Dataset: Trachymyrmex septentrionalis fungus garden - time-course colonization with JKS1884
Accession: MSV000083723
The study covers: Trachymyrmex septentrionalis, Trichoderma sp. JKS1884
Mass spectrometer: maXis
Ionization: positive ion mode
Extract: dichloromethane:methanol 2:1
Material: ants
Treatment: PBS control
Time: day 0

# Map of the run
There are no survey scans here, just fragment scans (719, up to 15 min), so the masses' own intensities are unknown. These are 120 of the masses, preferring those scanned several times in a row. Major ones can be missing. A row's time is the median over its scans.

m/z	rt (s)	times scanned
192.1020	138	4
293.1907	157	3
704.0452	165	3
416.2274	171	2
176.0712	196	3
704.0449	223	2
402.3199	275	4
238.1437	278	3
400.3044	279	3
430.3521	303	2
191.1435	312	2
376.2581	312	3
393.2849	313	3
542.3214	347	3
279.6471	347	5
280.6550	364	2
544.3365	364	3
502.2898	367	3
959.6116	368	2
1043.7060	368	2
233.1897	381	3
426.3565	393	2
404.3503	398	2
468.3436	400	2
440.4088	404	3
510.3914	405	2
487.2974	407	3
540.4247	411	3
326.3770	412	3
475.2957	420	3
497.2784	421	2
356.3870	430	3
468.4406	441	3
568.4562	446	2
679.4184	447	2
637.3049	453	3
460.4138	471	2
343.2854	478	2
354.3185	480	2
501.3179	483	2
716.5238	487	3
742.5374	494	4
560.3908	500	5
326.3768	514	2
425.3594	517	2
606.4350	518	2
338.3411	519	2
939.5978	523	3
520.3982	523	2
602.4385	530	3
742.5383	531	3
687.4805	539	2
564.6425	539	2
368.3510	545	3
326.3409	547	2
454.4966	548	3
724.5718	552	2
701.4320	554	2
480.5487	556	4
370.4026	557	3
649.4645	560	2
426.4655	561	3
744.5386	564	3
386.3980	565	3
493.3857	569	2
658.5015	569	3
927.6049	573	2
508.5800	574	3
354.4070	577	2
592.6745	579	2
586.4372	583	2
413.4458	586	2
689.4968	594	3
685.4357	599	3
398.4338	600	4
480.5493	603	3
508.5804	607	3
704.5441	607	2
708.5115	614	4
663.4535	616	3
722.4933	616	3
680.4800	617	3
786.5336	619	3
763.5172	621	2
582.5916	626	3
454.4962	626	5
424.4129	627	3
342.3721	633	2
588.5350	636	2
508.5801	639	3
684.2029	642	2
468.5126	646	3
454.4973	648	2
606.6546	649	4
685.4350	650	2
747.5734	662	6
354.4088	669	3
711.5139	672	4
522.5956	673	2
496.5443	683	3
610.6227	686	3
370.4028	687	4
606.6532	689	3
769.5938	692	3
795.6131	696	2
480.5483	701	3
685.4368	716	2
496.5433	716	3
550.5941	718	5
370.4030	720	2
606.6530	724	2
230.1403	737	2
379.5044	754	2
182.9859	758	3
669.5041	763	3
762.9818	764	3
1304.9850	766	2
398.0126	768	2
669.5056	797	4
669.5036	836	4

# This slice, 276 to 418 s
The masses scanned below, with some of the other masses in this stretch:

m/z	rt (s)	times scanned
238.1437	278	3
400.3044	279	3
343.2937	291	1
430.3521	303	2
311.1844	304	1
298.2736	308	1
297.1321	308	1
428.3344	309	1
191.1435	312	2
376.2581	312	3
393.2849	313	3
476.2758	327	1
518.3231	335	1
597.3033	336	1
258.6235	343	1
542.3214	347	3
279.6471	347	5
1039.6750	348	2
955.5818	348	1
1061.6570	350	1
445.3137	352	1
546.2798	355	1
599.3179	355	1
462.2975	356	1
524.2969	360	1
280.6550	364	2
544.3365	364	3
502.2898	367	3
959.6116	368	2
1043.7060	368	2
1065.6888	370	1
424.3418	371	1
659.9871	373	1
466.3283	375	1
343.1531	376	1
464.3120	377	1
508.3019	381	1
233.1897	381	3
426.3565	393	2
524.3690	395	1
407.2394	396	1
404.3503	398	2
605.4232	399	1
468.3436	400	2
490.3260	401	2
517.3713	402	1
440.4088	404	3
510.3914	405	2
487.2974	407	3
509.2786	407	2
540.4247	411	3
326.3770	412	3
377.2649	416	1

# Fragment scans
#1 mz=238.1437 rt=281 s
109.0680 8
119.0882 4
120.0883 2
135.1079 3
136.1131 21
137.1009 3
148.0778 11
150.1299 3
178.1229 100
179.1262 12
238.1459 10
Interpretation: C13H20NO3+; most likely C13H19NO3 as [M+H]+. No structure assigned. A better scan would help confirm this.
Assigned peaks:
238.1459 C13H20NO3+ (precursor)
178.1229 C11H16NO+ (C2H4O2 lost)
136.1131 C9H14N+ (C4H6O3 lost)

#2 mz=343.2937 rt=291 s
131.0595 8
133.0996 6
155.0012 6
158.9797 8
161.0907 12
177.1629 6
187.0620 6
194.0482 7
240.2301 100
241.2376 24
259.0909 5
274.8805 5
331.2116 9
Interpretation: Tentative composition C19H39N2O3+.

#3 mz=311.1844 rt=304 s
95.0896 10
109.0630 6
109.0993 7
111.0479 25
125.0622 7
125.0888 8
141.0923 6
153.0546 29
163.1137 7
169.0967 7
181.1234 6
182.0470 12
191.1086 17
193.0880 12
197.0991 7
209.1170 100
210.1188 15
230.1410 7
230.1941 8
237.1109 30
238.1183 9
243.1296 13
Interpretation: Tentative composition C17H27O5+. The call may need more than this one scan.
Assigned peaks:
209.1170 C12H17O3+ (C5H10O2 lost)
193.0880 C11H13O3+ (C6H14O2 lost)
191.1086 C12H15O2+ (C5H12O3 lost)
181.1234 C11H17O2+ (C6H10O3 lost)
153.0546 C8H9O3+ (C9H18O2 lost)
141.0923 C8H13O2+ (C9H14O3 lost)

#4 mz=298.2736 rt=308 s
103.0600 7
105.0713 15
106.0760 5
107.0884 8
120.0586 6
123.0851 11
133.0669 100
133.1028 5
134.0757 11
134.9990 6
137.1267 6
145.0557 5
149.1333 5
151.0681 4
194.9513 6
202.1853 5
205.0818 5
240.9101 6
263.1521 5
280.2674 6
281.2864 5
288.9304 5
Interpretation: Composition C18H36NO2+; not identified further. Some main peaks are unassigned, so the spectrum may be mixed.

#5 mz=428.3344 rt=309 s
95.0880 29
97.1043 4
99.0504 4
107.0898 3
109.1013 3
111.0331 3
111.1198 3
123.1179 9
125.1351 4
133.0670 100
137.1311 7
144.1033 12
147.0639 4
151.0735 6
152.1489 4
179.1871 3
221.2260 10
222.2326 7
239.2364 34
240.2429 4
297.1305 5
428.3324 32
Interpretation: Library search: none. No formula scored well. By mass alone: 144.1033 C7H14NO2+, 123.1179 C9H15+.

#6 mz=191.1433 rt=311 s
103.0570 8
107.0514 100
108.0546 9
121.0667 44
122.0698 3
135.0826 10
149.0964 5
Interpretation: Tentative composition C13H19O+. The call may need more than this one scan. Some main peaks are unassigned, so the spectrum may be mixed.

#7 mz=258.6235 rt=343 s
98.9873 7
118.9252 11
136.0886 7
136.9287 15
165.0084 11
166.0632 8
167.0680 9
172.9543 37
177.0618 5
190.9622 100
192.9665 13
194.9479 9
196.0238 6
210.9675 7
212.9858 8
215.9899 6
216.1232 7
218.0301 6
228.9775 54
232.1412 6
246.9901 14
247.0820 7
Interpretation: Reads as inorganic or metal-containing ion.

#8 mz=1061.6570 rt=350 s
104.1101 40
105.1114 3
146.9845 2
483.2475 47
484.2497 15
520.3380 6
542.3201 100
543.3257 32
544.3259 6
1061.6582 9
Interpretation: Tentative composition C52H100N2NaO14P2+. Some main peaks are unassigned, so the spectrum may be mixed.

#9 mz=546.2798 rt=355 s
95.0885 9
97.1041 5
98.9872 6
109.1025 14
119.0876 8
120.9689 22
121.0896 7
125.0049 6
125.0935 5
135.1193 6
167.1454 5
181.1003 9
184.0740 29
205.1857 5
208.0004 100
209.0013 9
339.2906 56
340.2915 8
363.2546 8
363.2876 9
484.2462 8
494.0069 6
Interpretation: A weak lead: PS O-18:1, C24H46NO9P, [M+Na]+.
Assigned peaks:
363.2876 C21H40NaO3+ (C3H6NO6P lost)
125.0935 C6H14NaO+
120.9689 C2H2O4P+
109.1025 C8H13+

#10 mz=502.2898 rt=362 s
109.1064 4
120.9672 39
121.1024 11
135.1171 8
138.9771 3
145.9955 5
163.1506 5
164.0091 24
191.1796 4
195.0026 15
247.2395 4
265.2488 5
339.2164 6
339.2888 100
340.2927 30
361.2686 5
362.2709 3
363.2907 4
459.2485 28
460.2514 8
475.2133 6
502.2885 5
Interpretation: C23H46NNaO7P+; most likely C23H46NO7P as [M+Na]+. No structure assigned. Likely class: Glycerophospholipids.
Assigned peaks:
502.2885 C23H46NNaO7P+ (precursor)
459.2485 C21H41NaO7P+ (C2H5N lost)
363.2907 C21H40NaO3+ (C2H6NO4P lost)
195.0026 C3H9NaO6P+
191.1796 C14H23+
164.0091 C2H8NNaO4P+
135.1171 C10H15+
121.1024 C9H13+

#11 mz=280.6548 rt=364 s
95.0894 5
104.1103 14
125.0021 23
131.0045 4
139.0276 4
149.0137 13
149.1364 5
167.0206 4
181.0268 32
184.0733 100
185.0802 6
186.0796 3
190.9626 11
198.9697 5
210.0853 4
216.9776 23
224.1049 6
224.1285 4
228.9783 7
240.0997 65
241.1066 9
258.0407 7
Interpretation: Reads as inorganic or metal-containing ion. A better scan would help confirm this.

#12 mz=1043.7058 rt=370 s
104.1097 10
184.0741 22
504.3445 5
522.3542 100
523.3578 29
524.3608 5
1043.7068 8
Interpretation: Composition C52H105N2O14P2+; not identified further. Some main peaks are unassigned, so the spectrum may be mixed.

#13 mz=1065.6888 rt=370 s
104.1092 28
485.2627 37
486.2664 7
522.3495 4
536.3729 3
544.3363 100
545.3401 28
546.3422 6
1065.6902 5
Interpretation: Composition C52H104N2NaO14P2+; not identified further. Some main peaks are unassigned, so the spectrum may be mixed.

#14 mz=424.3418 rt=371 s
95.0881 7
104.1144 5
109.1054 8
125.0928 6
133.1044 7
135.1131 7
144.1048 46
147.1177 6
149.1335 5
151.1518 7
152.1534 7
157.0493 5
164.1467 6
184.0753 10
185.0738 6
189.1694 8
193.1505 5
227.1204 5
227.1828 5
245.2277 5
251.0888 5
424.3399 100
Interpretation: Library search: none. No formula scored well. By mass alone: 149.1335 C11H17+, 147.1177 C11H15+, 135.1131 C5H15N2O2+.

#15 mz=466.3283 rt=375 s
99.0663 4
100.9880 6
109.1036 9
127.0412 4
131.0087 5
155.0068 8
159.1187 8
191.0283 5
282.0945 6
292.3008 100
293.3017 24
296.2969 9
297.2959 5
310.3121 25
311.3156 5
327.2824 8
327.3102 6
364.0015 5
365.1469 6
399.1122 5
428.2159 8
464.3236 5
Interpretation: Probably LPE O-18:1, C23H48NO6P, as [M+H]+.
Assigned peaks:
310.3121 C20H40NO+ (C3H9O5P lost)
296.2969 C19H38NO+ (C4H11O5P lost)
292.3008 C20H38N+
159.1187 C12H15+

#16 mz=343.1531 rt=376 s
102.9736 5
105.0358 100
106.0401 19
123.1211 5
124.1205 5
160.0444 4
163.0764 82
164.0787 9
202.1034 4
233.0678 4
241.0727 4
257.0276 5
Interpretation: Composition C20H23O5+; not identified further. A better scan would help confirm this.

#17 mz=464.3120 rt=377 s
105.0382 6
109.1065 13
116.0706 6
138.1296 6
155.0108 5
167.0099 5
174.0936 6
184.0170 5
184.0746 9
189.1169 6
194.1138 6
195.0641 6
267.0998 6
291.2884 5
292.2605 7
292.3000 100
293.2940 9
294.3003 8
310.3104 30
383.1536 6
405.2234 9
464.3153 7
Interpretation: Probably LPE O-18:2, C23H46NO6P, as [M+H]+.
Assigned peaks:
464.3153 C23H47NO6P+ (precursor)
310.3104 C20H40NO+ (C3H7O5P lost)
292.3000 C20H38N+ (C3H9O6P lost)
267.0998 C10H20O6P+ (C13H27N lost)
184.0746 C5H15NO4P+
184.0170 C7H7NO3P+
155.0108 C3H8O5P+
116.0706 C5H10NO2+

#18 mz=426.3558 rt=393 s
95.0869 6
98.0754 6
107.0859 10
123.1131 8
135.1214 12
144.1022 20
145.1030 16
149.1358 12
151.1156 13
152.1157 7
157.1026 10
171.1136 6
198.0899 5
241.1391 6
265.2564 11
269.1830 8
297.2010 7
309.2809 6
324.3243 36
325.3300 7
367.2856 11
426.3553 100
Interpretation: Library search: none. No formula scored well. Mass differences fit C3H9N to 367.2856. By mass alone: 157.1026 C12H13+, 145.1030 C11H13+, 107.0859 C8H11+, 95.0869 C7H11+.

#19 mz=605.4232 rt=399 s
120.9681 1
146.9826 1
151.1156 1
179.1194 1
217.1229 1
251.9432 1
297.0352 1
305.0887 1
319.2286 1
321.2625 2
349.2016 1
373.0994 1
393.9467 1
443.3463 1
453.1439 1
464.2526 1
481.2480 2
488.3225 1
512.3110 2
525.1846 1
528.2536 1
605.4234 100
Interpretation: Tentative composition C30H62NaO10+. This ion alone may not settle the call.

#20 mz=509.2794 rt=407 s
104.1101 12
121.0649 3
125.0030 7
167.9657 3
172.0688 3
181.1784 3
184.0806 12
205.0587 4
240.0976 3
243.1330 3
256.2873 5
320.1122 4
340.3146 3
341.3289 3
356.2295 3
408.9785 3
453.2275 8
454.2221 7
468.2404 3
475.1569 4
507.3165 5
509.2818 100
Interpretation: Tentative composition C31H42O4P+. A better scan would help confirm this.

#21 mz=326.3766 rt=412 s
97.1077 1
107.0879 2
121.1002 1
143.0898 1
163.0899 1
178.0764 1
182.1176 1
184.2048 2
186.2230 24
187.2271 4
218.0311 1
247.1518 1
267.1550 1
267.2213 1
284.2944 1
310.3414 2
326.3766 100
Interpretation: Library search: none. Ranked ion formulas (unconfirmed): C22H48N+ 0.09.

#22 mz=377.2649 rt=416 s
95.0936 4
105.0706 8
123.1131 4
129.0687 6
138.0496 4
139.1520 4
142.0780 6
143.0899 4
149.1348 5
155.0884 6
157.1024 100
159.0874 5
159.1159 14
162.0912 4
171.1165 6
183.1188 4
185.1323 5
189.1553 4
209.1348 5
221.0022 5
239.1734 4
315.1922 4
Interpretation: Probably MG 18:2, C21H38O4, as [M+Na]+. This ion alone may not settle the call.
Assigned peaks:
183.1188 C14H15+
157.1024 C12H13+
105.0706 C8H9+

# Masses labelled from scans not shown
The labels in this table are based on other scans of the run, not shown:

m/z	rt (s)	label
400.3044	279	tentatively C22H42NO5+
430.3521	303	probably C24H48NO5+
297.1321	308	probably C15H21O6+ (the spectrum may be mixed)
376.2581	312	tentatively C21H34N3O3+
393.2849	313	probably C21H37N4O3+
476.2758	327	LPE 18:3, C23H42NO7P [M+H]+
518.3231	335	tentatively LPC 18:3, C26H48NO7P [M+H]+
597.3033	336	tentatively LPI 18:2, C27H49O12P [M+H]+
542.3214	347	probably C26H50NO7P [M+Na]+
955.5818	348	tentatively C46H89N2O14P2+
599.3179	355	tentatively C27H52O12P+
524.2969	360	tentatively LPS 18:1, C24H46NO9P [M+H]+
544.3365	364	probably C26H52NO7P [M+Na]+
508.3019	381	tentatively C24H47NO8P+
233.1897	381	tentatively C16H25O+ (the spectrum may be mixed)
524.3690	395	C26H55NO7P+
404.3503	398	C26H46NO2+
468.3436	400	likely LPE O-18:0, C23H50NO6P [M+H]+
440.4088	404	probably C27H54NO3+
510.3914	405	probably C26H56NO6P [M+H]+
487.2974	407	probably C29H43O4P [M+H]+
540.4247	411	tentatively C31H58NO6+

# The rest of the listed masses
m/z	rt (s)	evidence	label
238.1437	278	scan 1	probably C13H19NO3 [M+H]+
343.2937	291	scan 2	tentatively C19H39N2O3+
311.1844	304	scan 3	tentatively C17H27O5+
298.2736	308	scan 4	probably C18H36NO2+ (the spectrum may be mixed)
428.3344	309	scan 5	unlabelled
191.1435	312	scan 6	tentatively C13H19O+ (the spectrum may be mixed)
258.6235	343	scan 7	probably an inorganic or metal-containing ion
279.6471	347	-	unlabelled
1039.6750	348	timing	probably [2M+H]+ of the molecule that gives 542.3214 (C26H50NO7P)
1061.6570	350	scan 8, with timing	probably [2M+Na]+ of the molecule that gives 542.3214 (C26H50NO7P)
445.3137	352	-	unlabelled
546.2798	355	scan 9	tentatively PS O-18:1, C24H46NO9P [M+Na]+
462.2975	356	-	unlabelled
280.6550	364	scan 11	probably an inorganic or metal-containing ion
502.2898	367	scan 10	probably C23H46NO7P [M+Na]+
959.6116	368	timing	probably [2M+H]+ of the molecule that gives 502.2898 (C23H46NO7P)
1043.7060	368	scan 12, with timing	probably [2M+H]+ of the molecule that gives 544.3365 (C26H52NO7P)
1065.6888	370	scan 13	probably C52H104N2NaO14P2+ (the spectrum may be mixed)
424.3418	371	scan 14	unlabelled
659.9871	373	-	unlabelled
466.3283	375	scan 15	likely LPE O-18:1, C23H48NO6P [M+H]+
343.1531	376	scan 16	probably C20H23O5+
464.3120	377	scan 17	likely LPE O-18:2, C23H46NO6P [M+H]+
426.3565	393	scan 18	unlabelled
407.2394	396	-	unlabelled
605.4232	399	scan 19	tentatively C30H62NaO10+
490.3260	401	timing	probably [M+Na]+ of the molecule that gives 468.3436 (likely LPE O-18:0)
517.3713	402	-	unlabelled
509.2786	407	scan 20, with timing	tentatively C31H42O4P+, though it may just be [M+Na]+ of the molecule that gives 487.2974 (C29H43O4P)
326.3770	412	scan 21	unlabelled
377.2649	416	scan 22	likely MG 18:2, C21H38O4 [M+Na]+

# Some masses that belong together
- At 347 s, 3 masses probably come from one molecule, C26H50NO7P: 542.3214 [M+Na]+, 1039.6750 [2M+H]+ and 1061.6570 [2M+Na]+.
- At 364 s, 2 masses probably come from one molecule, C26H52NO7P: 544.3365 [M+Na]+ and 1043.7060 [2M+H]+.
- At 367 s, 2 masses probably come from one molecule, C23H46NO7P: 502.2898 [M+Na]+ and 959.6116 [2M+H]+.
- At 400 s, 2 masses probably come from one molecule, likely LPE O-18:0 (C23H50NO6P): 468.3436 [M+H]+ and 490.3260 [M+Na]+.